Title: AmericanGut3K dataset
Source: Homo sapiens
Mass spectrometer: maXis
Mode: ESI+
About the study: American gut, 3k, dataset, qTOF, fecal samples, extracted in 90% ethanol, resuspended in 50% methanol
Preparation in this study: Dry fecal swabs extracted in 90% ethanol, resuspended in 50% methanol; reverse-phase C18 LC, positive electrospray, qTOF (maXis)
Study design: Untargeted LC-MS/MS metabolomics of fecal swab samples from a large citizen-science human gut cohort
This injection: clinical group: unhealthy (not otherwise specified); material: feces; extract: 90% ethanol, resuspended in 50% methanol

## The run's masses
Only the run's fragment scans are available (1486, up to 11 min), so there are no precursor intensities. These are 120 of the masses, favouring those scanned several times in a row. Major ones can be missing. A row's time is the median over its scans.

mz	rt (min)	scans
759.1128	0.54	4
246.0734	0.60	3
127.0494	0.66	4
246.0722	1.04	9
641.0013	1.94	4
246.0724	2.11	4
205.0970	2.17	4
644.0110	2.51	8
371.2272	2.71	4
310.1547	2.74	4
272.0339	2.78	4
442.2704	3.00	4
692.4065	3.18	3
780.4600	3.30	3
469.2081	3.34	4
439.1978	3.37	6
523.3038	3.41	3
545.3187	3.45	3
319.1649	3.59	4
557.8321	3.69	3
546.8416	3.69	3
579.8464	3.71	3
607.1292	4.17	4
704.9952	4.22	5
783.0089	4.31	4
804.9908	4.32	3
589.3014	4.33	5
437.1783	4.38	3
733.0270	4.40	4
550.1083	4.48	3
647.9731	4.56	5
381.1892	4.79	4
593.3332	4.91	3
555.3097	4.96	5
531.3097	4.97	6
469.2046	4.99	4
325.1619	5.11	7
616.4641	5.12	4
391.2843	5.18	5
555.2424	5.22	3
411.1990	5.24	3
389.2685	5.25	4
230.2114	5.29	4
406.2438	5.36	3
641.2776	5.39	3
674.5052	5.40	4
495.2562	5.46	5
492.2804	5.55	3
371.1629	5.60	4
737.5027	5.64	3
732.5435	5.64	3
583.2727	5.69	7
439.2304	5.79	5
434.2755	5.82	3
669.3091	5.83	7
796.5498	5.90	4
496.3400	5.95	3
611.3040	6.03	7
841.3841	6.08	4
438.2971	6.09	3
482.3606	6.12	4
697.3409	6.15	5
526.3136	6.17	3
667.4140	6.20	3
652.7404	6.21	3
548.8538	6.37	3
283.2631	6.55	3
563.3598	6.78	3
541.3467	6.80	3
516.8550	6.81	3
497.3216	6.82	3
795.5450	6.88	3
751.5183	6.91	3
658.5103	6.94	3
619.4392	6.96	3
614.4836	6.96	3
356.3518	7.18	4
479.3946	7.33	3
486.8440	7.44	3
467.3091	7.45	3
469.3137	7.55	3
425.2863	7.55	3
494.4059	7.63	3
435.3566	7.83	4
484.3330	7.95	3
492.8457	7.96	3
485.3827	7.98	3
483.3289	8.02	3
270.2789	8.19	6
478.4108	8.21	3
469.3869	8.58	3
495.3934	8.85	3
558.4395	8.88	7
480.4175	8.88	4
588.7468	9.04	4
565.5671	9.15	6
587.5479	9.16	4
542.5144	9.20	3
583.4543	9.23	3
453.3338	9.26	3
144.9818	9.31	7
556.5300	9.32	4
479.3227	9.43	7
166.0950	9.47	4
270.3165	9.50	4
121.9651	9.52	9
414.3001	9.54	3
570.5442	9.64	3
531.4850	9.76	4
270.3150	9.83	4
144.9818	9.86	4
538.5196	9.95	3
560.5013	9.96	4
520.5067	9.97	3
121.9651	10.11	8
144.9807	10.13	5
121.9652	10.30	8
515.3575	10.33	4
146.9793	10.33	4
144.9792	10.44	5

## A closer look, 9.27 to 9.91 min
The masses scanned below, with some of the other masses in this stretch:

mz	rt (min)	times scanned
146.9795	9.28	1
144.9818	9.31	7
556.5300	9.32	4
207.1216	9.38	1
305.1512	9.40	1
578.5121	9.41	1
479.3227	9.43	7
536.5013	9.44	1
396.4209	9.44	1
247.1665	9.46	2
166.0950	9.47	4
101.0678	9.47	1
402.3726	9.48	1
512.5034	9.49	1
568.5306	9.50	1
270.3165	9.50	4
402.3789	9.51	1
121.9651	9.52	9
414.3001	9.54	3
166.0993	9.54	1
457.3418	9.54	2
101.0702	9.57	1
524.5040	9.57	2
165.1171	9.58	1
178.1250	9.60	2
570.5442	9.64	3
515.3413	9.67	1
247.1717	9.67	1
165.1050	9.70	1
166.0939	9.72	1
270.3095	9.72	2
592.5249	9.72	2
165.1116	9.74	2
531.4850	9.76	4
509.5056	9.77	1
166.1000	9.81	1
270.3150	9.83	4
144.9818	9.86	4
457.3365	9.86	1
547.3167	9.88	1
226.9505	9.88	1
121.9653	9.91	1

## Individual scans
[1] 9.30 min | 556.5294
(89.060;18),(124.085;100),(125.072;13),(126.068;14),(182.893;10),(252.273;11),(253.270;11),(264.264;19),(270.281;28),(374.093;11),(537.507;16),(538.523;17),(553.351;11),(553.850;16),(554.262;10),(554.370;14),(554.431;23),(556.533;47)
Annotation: Best ion formula, uncertain: C34H70NO4+. Some main peaks are unassigned, so the spectrum may be mixed.

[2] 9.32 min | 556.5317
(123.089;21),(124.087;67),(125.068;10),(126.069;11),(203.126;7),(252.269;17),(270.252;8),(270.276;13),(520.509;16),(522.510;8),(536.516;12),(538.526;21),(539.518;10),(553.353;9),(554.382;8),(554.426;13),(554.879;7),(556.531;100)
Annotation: Best ion formula, uncertain: C34H70NO4+.

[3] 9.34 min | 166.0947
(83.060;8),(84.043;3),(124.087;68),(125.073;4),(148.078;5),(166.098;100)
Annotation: Likely formula C8H11N3O ([M+H]+, ion C8H12N3O+).
Ranked candidates for C8H11N3O [M+H]+: CC(=O)Nc1ccc(C)c(N)n1 (in silico): 8%; CC(=O)Nc1cc(C)cc(N)n1 (in silico): 4%; CC(=O)Nc1nc(N)ccc1C (in silico): 3%; other: 85%
Annotated peaks: 166.098 = precursor; 124.087 = C6H10N3+ loss of C2H2O; 83.060 = C4H7N2+ loss of C4H5NO

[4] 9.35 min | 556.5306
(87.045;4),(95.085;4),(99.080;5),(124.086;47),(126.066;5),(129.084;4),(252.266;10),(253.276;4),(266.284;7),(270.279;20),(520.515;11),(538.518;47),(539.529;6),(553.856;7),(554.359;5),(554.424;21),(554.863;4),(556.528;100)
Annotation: Likely the lipid Cer 34:0;O3 (C34H69NO4, [M+H]+).

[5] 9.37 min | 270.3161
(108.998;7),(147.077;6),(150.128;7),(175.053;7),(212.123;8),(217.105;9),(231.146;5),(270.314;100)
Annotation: Best ion formula, uncertain: C18H40N+.

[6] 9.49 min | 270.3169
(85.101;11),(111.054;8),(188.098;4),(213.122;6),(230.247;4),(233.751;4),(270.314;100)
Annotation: Composition C18H40N+; not identified further. This scan alone may not settle the call.

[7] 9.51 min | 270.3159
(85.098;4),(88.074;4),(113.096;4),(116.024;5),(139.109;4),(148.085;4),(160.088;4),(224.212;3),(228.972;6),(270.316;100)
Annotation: Best ion formula, uncertain: C18H40N+.

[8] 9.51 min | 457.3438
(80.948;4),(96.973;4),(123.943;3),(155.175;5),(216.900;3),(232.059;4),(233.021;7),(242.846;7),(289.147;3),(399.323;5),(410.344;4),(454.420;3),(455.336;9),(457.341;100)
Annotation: Best ion formula, uncertain: C28H45N2O3+. This scan alone may not settle the call.

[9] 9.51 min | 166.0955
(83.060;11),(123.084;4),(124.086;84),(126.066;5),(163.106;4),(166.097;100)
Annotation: Likely formula C8H11N3O ([M+H]+, ion C8H12N3O+).
Ranked candidates for C8H11N3O [M+H]+: CC(=O)Nc1ccc(C)c(N)n1 (in silico): 8%; CC(=O)Nc1cc(C)cc(N)n1 (in silico): 4%; CC(=O)Nc1nc(N)ccc1C (in silico): 3%; other: 85%
Annotated peaks: 166.097 = precursor; 126.066 = C5H8N3O+ loss of C3H4; 124.086 = C6H10N3+ loss of C2H2O; 83.060 = C4H7N2+ loss of C4H5NO

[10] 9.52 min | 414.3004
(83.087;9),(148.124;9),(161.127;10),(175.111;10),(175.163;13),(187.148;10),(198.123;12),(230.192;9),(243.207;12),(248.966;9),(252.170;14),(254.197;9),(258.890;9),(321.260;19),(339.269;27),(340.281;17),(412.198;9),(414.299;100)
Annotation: Best ion formula, uncertain: C26H40NO3+.

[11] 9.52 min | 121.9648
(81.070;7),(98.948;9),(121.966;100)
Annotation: Likely inorganic or metal-containing ion. This scan alone may not settle the call.

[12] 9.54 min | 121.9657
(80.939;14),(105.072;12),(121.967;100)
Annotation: Likely inorganic or metal-containing ion. This scan alone may not settle the call.

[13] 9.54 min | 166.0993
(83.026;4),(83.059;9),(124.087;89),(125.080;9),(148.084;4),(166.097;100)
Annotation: Likely formula C8H11N3O ([M+H]+, ion C8H12N3O+).
Ranked candidates for C8H11N3O [M+H]+: N-(2,4-diaminophenyl)acetamide, CC(=O)Nc1ccc(N)cc1N: 6%; CC(=O)Nc1ccc(C)c(N)n1 (in silico): 5%; CC(=O)Nc1nc(N)ccc1C (in silico): 4%; CC(=O)Nc1cc(C)cc(N)n1 (in silico): 4%; other: 81%
Annotated peaks: 166.097 = precursor; 124.087 = C6H10N3+ loss of C2H2O; 83.059 = C4H7N2+ loss of C4H5NO

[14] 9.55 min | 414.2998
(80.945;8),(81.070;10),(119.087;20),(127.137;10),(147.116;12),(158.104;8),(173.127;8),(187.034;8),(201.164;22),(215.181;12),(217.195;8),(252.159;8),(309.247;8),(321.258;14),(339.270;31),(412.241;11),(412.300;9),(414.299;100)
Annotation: Composition C26H40NO3+; not identified further.

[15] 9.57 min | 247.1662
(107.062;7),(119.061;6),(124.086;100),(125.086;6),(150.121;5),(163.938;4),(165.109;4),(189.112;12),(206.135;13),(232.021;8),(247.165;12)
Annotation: Composition C12H19N6+; not identified further. This scan alone may not settle the call.
Annotated peaks: 247.165 = precursor; 124.086 = C6H10N3+; 119.061 = C7H7N2+

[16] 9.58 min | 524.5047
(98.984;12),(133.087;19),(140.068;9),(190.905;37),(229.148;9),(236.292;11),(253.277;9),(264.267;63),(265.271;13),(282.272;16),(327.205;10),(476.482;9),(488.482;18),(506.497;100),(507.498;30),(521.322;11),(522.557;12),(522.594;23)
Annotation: Composition C33H66NO3+; not identified further.

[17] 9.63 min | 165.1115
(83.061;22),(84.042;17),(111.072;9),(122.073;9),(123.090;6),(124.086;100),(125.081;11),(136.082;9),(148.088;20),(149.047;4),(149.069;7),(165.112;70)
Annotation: Best ion formula, uncertain: C6H14N4Na+. This spectrum alone may not be enough to confirm it.
Annotated peaks: 165.112 = precursor; 124.086 = C6H10N3+; 83.061 = C4H7N2+ loss of C2H7N2Na

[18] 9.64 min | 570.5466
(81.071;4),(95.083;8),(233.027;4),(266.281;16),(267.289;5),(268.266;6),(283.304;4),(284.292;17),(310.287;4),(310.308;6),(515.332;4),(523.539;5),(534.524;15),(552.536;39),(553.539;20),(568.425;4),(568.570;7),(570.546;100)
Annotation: Likely formula C35H71NO4 ([M+H]+, ion C35H72NO4+). Class: Sphingolipids. This scan alone may not settle the call.
Annotated peaks: 570.546 = precursor; 552.536 = C35H70NO3+ loss of H2O; 534.524 = C35H68NO2+ loss of 2 H2O; 310.308 = C20H40NO+

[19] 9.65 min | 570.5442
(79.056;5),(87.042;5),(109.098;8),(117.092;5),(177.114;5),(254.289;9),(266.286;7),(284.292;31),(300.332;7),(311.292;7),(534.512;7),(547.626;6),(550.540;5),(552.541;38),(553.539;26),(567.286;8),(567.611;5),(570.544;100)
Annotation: Best ion formula, uncertain: C35H72NO4+.

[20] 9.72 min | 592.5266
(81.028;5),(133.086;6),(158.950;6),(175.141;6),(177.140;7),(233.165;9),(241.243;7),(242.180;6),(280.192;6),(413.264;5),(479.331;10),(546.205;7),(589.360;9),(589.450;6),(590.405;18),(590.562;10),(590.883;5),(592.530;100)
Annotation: Best ion formula, uncertain: C37H70NO4+. This scan alone may not settle the call.

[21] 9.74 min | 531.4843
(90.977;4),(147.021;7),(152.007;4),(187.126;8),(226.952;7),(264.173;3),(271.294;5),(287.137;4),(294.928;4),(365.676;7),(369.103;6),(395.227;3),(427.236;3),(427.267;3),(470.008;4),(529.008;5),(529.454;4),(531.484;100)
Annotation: Best ion formula, uncertain: C32H64N2NaO2+. This ion alone may not settle the call.

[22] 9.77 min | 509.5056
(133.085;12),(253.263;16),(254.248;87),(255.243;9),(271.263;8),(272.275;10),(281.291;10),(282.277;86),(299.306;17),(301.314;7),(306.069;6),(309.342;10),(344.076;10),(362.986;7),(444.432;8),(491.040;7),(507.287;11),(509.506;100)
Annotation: Tentatively N-[2-(tetradecanoylamino)ethyl]hexadecanamide, CCCCCCCCCCCCCCCC(=O)NCCNC(=O)CCCCCCCCCCCCC or a related isomer (C32H64N2O2, [M+H]+). This scan alone may not settle the call.
Annotated peaks: 509.506 = precursor; 299.306 = C18H39N2O+; 282.277 = C18H36NO+; 271.263 = C17H35O2+; 255.243 = C15H31N2O+; 254.248 = C16H32NO+; 253.263 = C16H33N2+

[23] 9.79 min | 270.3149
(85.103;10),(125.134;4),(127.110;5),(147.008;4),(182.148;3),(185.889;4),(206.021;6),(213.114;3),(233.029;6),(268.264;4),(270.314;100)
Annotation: Composition C18H40N+; not identified further.

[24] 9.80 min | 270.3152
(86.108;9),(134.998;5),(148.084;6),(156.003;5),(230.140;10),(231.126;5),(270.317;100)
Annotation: Best ion formula, uncertain: C18H40N+.

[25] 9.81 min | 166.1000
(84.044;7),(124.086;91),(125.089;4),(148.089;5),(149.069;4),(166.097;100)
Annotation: Likely formula C8H11N3O ([M+H]+, ion C8H12N3O+).
Ranked candidates for C8H11N3O [M+H]+: CC(=O)Nc1ccc(C)c(N)n1 (in silico): 8%; N-(2,4-diaminophenyl)acetamide, CC(=O)Nc1ccc(N)cc1N: 8%; CC(=O)Nc1nc(N)ccc1C (in silico): 4%; CC(=O)Nc1cc(C)cc(N)n1 (in silico): 4%; other: 76%
Annotated peaks: 166.097 = precursor; 124.086 = C6H10N3+ loss of C2H2O; 84.044 = C4H6NO+ loss of C4H6N2

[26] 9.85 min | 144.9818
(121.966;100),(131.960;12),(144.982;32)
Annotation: Likely inorganic or metal-containing ion.

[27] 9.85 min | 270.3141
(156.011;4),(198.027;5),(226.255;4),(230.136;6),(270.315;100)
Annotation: Best ion formula, uncertain: C18H40N+.

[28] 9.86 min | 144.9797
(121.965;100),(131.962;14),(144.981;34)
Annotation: Likely inorganic or metal-containing ion.

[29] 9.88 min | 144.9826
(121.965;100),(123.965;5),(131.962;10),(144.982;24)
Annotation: Likely inorganic or metal-containing ion.

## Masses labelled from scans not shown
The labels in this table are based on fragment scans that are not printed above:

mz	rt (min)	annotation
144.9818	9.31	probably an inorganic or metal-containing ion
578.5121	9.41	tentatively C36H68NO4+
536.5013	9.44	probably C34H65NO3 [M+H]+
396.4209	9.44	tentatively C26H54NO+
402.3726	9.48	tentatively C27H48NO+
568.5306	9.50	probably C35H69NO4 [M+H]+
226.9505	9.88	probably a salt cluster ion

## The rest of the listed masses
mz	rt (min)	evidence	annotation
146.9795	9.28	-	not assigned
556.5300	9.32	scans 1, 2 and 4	likely Cer 34:0;O3, C34H69NO4 [M+H]+
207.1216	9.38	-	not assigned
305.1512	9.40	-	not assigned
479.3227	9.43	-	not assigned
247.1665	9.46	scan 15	probably C12H19N6+
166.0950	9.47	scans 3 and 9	probably C8H11N3O [M+H]+
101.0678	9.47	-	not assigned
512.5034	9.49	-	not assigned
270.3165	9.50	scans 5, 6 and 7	tentatively C18H40N+
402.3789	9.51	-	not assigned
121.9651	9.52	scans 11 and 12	probably an inorganic or metal-containing ion
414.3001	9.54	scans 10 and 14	tentatively C26H40NO3+
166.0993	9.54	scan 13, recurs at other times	probably C8H11N3O [M+H]+ (perhaps background, or a peak's tail)
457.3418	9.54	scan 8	tentatively C28H45N2O3+
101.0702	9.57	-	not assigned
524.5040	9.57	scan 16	probably C33H66NO3+
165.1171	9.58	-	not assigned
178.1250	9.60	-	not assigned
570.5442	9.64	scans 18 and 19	probably C35H71NO4 [M+H]+
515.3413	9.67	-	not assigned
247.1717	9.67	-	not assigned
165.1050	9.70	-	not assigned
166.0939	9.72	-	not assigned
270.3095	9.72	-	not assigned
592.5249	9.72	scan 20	tentatively C37H70NO4+
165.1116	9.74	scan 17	tentatively C6H14N4Na+
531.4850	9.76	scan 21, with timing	probably [M+Na]+ of the molecule that gives 509.5056 (C32H64N2O2), usually a lab contaminant
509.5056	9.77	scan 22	tentatively N-[2-(tetradecanoylamino)ethyl]hexadecanamide or an isomer, C32H64N2O2 [M+H]+, usually a lab contaminant
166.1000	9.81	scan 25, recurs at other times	probably C8H11N3O [M+H]+ (perhaps background, or a peak's tail)
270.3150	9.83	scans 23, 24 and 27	probably C18H40N+
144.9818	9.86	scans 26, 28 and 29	probably an inorganic or metal-containing ion
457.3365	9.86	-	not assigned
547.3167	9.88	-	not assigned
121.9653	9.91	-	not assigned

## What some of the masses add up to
- At 9.77 min, 2 masses probably come from one molecule, tentatively N-[2-(tetradecanoylamino)ethyl]hexadecanamide or an isomer (C32H64N2O2), usually a lab contaminant: 509.5056 [M+H]+ and 531.4850 [M+Na]+.